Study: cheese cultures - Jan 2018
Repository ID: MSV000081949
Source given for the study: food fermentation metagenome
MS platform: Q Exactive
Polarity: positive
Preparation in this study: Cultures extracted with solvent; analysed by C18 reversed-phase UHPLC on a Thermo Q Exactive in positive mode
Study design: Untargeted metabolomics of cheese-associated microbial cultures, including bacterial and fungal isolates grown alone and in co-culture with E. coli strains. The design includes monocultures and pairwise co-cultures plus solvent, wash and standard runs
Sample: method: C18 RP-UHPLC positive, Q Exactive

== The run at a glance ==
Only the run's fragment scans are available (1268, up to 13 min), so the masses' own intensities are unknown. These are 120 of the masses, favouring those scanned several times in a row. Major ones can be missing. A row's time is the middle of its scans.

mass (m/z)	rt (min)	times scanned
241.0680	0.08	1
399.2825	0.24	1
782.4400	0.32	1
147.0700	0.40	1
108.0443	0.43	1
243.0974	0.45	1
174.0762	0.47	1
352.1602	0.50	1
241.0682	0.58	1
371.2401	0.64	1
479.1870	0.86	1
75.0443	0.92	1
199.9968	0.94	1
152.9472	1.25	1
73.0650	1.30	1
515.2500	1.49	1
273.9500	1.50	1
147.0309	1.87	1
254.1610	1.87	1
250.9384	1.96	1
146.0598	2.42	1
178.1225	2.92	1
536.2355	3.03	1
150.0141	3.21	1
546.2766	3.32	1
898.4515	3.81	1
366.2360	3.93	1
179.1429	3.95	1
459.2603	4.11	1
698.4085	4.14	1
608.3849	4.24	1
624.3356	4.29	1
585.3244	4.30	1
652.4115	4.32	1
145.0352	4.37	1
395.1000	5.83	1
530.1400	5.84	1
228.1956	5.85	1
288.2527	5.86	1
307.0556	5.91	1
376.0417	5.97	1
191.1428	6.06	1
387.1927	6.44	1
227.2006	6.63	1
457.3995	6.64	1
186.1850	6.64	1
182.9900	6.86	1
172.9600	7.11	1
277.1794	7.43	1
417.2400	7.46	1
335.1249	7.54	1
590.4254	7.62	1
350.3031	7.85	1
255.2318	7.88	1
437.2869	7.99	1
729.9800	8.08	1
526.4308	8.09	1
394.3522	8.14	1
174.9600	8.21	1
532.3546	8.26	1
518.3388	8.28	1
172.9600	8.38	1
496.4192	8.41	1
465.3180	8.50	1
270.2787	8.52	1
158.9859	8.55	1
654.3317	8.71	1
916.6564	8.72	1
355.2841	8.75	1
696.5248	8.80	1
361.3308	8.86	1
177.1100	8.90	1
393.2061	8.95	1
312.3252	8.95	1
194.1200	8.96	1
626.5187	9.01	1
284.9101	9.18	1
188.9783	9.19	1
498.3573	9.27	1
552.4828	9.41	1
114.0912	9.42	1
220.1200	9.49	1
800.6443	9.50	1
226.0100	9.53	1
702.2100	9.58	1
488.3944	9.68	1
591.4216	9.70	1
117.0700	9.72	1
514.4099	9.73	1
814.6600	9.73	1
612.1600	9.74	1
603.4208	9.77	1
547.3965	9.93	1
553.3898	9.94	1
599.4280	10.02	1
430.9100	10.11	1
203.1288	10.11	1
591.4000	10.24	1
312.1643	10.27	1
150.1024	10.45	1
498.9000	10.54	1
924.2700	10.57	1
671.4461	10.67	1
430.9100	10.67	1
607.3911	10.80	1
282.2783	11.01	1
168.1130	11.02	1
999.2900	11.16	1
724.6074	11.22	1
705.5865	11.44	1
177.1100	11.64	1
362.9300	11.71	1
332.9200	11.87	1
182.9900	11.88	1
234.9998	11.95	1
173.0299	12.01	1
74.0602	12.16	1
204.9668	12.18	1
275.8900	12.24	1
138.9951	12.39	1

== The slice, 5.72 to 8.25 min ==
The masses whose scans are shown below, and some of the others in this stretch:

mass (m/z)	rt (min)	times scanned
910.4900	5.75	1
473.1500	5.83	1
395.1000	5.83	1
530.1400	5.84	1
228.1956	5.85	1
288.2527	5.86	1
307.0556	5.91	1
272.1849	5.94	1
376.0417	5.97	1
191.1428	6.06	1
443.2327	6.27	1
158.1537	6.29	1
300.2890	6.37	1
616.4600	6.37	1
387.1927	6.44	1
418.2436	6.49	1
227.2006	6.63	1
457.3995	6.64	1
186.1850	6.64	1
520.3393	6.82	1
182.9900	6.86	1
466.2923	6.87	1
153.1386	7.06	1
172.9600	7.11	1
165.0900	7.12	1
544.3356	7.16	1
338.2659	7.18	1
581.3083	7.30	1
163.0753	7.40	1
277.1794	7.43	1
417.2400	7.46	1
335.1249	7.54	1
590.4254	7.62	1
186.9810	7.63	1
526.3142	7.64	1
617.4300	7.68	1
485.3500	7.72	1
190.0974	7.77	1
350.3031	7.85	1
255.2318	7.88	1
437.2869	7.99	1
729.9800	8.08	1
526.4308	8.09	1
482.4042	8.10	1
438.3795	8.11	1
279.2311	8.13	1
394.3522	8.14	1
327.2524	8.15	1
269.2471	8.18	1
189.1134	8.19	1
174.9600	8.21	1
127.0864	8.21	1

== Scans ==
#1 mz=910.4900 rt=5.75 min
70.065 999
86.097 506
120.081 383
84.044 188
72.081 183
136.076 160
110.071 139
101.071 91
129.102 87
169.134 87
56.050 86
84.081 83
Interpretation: By mass alone: 169.134 C9H17N2O+, 136.076 C8H10NO+, 129.102 C6H13N2O+, 120.081 C8H10N+, 110.071 C5H8N3+, 101.071 C4H9N2O+, 86.097 C5H12N+, 84.081 C5H10N+, 84.044 C4H6NO+, 72.081 C4H10N+, 70.065 C4H8N+, 56.050 C3H6N+.

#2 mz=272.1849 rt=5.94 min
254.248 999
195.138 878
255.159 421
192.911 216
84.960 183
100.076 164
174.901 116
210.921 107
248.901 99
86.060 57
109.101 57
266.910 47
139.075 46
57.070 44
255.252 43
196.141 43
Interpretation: Best ion formula, uncertain: C14H26NO4+. This ion alone may not settle the call.

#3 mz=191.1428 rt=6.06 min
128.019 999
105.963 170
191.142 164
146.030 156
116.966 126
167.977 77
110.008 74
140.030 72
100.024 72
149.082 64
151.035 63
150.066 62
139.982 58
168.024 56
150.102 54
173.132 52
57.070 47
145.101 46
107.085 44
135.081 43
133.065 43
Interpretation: The ion is C13H19O+. Possibly formed in the source. Some main peaks are unassigned, so the spectrum may be mixed.

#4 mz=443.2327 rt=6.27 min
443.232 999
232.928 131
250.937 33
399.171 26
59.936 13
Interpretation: Best ion formula, uncertain: C28H31N2O3+.

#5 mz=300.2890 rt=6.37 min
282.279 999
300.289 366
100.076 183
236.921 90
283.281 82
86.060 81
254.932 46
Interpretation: A weak lead: SPB 18:1;O2, C18H37NO2, [M+H]+.
Peaks: m/z 86.060 C4H8NO+; m/z 100.076 C5H10NO+; m/z 282.279 C18H36NO+ (loss of H2O); m/z 300.289 C18H38NO2+ precursor

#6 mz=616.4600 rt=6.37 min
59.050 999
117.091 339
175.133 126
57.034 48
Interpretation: Likely PPG (10), CC(O)COC(C)COC(C)COC(C)COC(C)COC(C)COC(C)COC(C)COC(C)COC(C)CO (C30H62O11, [M+NH4]+). Class: Organooxygen compounds.
Chance of each structure for C30H62O11 [M+NH4]+: PPG (10), CC(O)COC(C)COC(C)COC(C)COC(C)COC(C)COC(C)COC(C)COC(C)COC(C)CO 0.81; CC(O)COC(C)COC(C)COC(C)COC(C)COCC(C)OCC(C)OCC(C)OCC(C)OCC(C)O 0.06; something else 0.13
Peaks: m/z 57.034 C3H5O+; m/z 59.050 C3H7O+; m/z 117.091 C6H13O2+; m/z 175.133 C9H19O3+

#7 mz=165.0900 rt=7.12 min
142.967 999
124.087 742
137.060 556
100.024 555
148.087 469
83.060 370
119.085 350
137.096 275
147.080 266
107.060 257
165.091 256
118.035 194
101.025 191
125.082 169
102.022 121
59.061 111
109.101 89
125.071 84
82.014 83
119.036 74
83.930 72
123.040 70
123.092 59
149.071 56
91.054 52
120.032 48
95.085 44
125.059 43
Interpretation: Losses from the precursor: H2O to 147.080, CO to 137.096, C2H4 to 137.060, CH2O2 to 119.085. By mass alone: 148.087 C8H10N3+, 137.096 C9H13O+, 125.071 C6H9N2O+, 124.087 C6H10N3+, 123.092 C7H11N2+, 119.085 C9H11+, 109.101 C8H13+, 107.060 C6H7N2+, 91.054 C7H7+, 59.061 C2H7N2+.

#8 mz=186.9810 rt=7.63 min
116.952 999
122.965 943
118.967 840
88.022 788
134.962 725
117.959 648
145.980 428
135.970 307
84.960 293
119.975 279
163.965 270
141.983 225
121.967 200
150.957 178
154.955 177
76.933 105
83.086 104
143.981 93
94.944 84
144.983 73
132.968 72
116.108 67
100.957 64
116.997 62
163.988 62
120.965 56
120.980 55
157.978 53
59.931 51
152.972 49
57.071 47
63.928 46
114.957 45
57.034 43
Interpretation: Reads as inorganic or metal-containing ion.

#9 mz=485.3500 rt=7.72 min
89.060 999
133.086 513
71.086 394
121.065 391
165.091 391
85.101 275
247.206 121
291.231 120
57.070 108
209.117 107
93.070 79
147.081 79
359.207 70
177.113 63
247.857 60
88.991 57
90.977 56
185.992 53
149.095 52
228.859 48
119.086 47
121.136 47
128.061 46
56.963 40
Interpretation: [M+H]+ of C27H48O7; a weak lead is CCCCCCCCCc1ccc(OCCOCCOCCOCCOCCOCCO)cc1 or something close to it. Class: Phenol ethers.
Chance of each structure for C27H48O7 [M+H]+: CCCCCCCCCc1ccc(OCCOCCOCCOCCOCCOCCO)cc1 0.32; CCCCCCC(C)(C)c1ccc(OCCOCCOCCOCCOCCOCCO)cc1 0.12; CCC(C)CCC(CC)c1ccc(OCCOCCOCCOCCOCCOCCO)cc1 0.04; something else 0.52
Peaks: m/z 57.070 C4H9+; m/z 71.086 C5H11+; m/z 85.101 C6H13+; m/z 93.070 C7H9+; m/z 119.086 C9H11+; m/z 121.065 C8H9O+; m/z 147.081 C10H11O+; m/z 149.095 C10H13O+; m/z 165.091 C10H13O2+; m/z 209.117 C12H17O3+; m/z 247.206 C17H27O+; m/z 291.231 C19H31O2+; m/z 359.207 C18H31O7+

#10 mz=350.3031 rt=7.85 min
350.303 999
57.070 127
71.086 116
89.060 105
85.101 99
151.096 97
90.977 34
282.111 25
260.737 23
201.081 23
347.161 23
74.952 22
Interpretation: Best ion formula, uncertain: C20H41NNaO2+.
Chance of each structure for C20H41NO2 [M+Na]+: NAE 18:0, CCCCCCCCCCCCCCCCCC(=O)NCCO 0.18; something else 0.82
Peaks: m/z 57.070 C4H9+; m/z 71.086 C5H11+; m/z 85.101 C6H13+; m/z 350.303 C20H41NNaO2+ precursor

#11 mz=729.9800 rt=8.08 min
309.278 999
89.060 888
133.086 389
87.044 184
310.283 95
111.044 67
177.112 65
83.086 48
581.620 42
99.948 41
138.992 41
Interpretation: By mass alone: 89.060 C4H9O2+, 87.044 C4H7O2+.

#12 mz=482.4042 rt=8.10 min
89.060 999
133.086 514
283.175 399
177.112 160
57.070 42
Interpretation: Likely formula C25H52O7 ([M+NH4]+, ion C25H56NO7+). Class: Organooxygen compounds.
Chance of each structure for C25H52O7 [M+NH4]+: CCCCCCCCCCCCCOCCOCCOCCOCCOCCOCCO 0.28; CCCCCCCCCCCC(C)OCCOCCOCCOCCOCCOCCO (in silico) 0.06; something else 0.66
Peaks: m/z 57.070 C4H9+; m/z 283.175 C12H27O7+

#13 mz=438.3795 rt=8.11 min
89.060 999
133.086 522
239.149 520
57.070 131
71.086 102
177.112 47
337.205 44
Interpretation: Likely formula C23H48O6 ([M+NH4]+, ion C23H52NO6+). Class: Organooxygen compounds.
Chance of each structure for C23H48O6 [M+NH4]+: 2-[2-[2-[2-(2-tridecoxyethoxy)ethoxy]ethoxy]ethoxy]ethanol, CCCCCCCCCCCCCOCCOCCOCCOCCOCCO 0.13; CCCCCCCCCCCC(C)OCCOCCOCCOCCOCCO (in silico) 0.08; CCCCCCCC(CCCCC)OCCOCCOCCOCCOCCO 0.03; something else 0.76
Peaks: m/z 57.070 C4H9+; m/z 71.086 C5H11+; m/z 239.149 C10H23O6+

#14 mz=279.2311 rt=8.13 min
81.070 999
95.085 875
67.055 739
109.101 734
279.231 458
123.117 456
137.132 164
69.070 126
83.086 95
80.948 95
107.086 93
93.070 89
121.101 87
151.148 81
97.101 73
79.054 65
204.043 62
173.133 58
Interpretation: The ion is C18H31O2+. Class: Fatty Acyls.
Peaks: m/z 67.055 C5H7+; m/z 69.070 C5H9+; m/z 79.054 C6H7+; m/z 81.070 C6H9+; m/z 83.086 C6H11+; m/z 93.070 C7H9+; m/z 95.085 C7H11+; m/z 97.101 C7H13+; m/z 107.086 C8H11+; m/z 109.101 C8H13+; m/z 121.101 C9H13+; m/z 123.117 C9H15+; m/z 137.132 C10H17+; m/z 151.148 C11H19+; m/z 279.231 C18H31O2+ precursor

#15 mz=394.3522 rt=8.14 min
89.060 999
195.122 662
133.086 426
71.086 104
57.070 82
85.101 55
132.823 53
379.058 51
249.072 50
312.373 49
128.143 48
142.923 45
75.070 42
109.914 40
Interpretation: Likely formula C21H44O5 ([M+NH4]+, ion C21H48NO5+). Class: Organooxygen compounds.
Peaks: m/z 57.070 C4H9+; m/z 71.086 C5H11+; m/z 85.101 C6H13+; m/z 195.122 C8H19O5+

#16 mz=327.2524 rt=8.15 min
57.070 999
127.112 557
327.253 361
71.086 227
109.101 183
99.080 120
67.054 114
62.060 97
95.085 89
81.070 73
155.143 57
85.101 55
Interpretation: The ion is C19H35O4+.
Peaks: m/z 57.070 C4H9+; m/z 67.054 C5H7+; m/z 71.086 C5H11+; m/z 81.070 C6H9+; m/z 85.101 C6H13+; m/z 95.085 C7H11+; m/z 99.080 C6H11O+; m/z 109.101 C8H13+; m/z 127.112 C8H15O+; m/z 155.143 C10H19O+; m/z 327.253 C19H35O4+ precursor

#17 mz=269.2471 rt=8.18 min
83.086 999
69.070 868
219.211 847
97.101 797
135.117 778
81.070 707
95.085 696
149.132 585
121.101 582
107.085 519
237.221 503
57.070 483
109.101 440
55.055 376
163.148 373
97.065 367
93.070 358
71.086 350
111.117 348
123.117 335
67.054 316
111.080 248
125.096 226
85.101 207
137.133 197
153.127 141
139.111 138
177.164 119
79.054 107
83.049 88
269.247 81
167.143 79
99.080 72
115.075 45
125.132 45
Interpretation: The ion is C17H33O2+. Class: Fatty Acyls.
Chance of each structure for C17H34O3 [M+H-H2O]+: methyl 7-hydroxyhexadecanoate, CCCCCCCCCC(O)CCCCCC(=O)OC 0.07; methyl 10-hydroxyhexadecanoate, CCCCCCC(O)CCCCCCCCC(=O)OC 0.07; methyl 8-hydroxyhexadecanoate, CCCCCCCCC(O)CCCCCCC(=O)OC 0.06; methyl 6-hydroxyhexadecanoate, CCCCCCCCCCC(O)CCCCC(=O)OC 0.05; methyl 9-hydroxyhexadecanoate, CCCCCCCC(O)CCCCCCCC(=O)OC 0.03; something else 0.72
Peaks: m/z 55.055 C4H7+; m/z 57.070 C4H9+; m/z 67.054 C5H7+; m/z 69.070 C5H9+; m/z 71.086 C5H11+; m/z 79.054 C6H7+; m/z 81.070 C6H9+; m/z 83.049 C5H7O+; m/z 83.086 C6H11+; m/z 85.101 C6H13+; m/z 93.070 C7H9+; m/z 95.085 C7H11+; m/z 97.065 C6H9O+; m/z 97.101 C7H13+; m/z 99.080 C6H11O+; m/z 107.085 C8H11+; m/z 109.101 C8H13+; m/z 111.080 C7H11O+; m/z 111.117 C8H15+; m/z 115.075 C6H11O2+; m/z 121.101 C9H13+; m/z 123.117 C9H15+; m/z 125.096 C8H13O+; m/z 125.132 C9H17+; m/z 135.117 C10H15+; m/z 137.133 C10H17+; m/z 139.111 C9H15O+; m/z 153.127 C10H17O+; m/z 167.143 C11H19O+; m/z 219.211 C16H27+; m/z 237.221 C16H29O+ (loss of CH4O); m/z 269.247 C17H33O2+ precursor

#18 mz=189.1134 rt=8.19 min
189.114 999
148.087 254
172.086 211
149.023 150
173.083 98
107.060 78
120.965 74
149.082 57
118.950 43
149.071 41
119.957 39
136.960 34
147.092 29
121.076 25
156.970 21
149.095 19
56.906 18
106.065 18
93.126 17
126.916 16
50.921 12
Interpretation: The ion is C10H13N4+.
Peaks: m/z 106.065 C7H8N+ (loss of C3H5N3); m/z 107.060 C6H7N2+ (loss of C4H6N2); m/z 121.076 C7H9N2+ (loss of C3H4N2); m/z 147.092 C9H11N2+ (loss of CH2N2); m/z 148.087 C8H10N3+ (loss of C2H3N); m/z 149.082 C7H9N4+ (loss of C3H4); m/z 172.086 C10H10N3+ (loss of NH3); m/z 173.083 C9H9N4+ (loss of CH4); m/z 189.114 C10H13N4+ precursor

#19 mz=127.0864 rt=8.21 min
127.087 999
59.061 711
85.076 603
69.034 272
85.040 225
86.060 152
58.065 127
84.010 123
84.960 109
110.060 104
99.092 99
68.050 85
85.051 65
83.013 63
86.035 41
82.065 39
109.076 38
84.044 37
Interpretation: The ion is C6H11N2O+.
Peaks: m/z 58.065 C3H8N+ (loss of C3H3NO); m/z 59.061 C2H7N2+ (loss of C4H4O); m/z 68.050 C4H6N+ (loss of C2H5NO); m/z 69.034 C4H5O+ (loss of C2H6N2); m/z 82.065 C5H8N+ (loss of CH3NO); m/z 84.044 C4H6NO+ (loss of C2H5N); m/z 85.040 C3H5N2O+ (loss of C3H6); m/z 85.076 C4H9N2+ (loss of C2H2O); m/z 86.060 C4H8NO+ (loss of C2H3N); m/z 99.092 C5H11N2+ (loss of CO); m/z 109.076 C6H9N2+ (loss of H2O); m/z 110.060 C6H8NO+ (loss of NH3); m/z 127.087 C6H11N2O+ precursor

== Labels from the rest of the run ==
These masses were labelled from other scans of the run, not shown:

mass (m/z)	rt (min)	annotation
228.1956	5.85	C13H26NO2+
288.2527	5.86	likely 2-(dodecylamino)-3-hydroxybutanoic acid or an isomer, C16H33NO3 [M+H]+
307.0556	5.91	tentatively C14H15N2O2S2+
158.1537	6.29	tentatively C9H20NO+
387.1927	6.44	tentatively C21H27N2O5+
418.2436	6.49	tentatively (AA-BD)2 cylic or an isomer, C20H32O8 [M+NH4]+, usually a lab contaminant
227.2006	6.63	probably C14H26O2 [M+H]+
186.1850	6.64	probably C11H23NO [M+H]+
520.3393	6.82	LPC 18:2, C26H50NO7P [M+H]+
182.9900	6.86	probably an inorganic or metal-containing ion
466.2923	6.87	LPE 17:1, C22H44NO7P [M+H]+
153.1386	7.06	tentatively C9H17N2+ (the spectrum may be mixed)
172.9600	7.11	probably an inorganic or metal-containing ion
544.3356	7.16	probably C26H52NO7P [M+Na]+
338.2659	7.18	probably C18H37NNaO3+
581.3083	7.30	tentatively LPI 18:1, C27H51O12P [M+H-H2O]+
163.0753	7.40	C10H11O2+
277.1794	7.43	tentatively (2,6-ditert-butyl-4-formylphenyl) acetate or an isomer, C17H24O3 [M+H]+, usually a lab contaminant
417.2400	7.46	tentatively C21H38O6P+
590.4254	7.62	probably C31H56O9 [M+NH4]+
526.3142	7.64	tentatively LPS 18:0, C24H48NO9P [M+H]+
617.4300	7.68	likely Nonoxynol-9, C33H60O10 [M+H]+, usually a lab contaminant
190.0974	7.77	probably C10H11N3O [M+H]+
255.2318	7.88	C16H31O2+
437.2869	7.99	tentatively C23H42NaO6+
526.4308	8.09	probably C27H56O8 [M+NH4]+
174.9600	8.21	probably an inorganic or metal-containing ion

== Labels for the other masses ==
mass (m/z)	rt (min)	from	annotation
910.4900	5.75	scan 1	unlabelled
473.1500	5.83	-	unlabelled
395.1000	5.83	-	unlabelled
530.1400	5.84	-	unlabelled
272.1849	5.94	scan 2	tentatively C14H26NO4+
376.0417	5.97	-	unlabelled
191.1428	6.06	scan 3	probably C13H19O+ (the spectrum may be mixed)
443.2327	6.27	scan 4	tentatively C28H31N2O3+
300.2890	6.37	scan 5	tentatively SPB 18:1;O2, C18H37NO2 [M+H]+
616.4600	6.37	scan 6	likely PPG (10), C30H62O11 [M+NH4]+, usually a lab contaminant
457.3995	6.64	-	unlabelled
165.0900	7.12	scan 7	unlabelled
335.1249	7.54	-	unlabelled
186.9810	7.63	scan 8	probably an inorganic or metal-containing ion
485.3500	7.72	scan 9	tentatively CCCCCCCCCc1ccc(OCCOCCOCCOCCOCCOCCO)cc1 or an isomer, C27H48O7 [M+H]+, usually a lab contaminant
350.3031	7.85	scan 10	tentatively C20H41NNaO2+
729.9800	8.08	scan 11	unlabelled
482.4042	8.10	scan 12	probably C25H52O7 [M+NH4]+
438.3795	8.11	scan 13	probably C23H48O6 [M+NH4]+
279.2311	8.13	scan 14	C18H31O2+
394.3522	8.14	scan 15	probably C21H44O5 [M+NH4]+
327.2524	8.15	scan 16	C19H35O4+
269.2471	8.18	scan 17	C17H33O2+
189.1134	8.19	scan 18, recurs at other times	C10H13N4+ (perhaps background, or a peak's tail)
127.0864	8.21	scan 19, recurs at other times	C6H11N2O+ (perhaps background, or a peak's tail)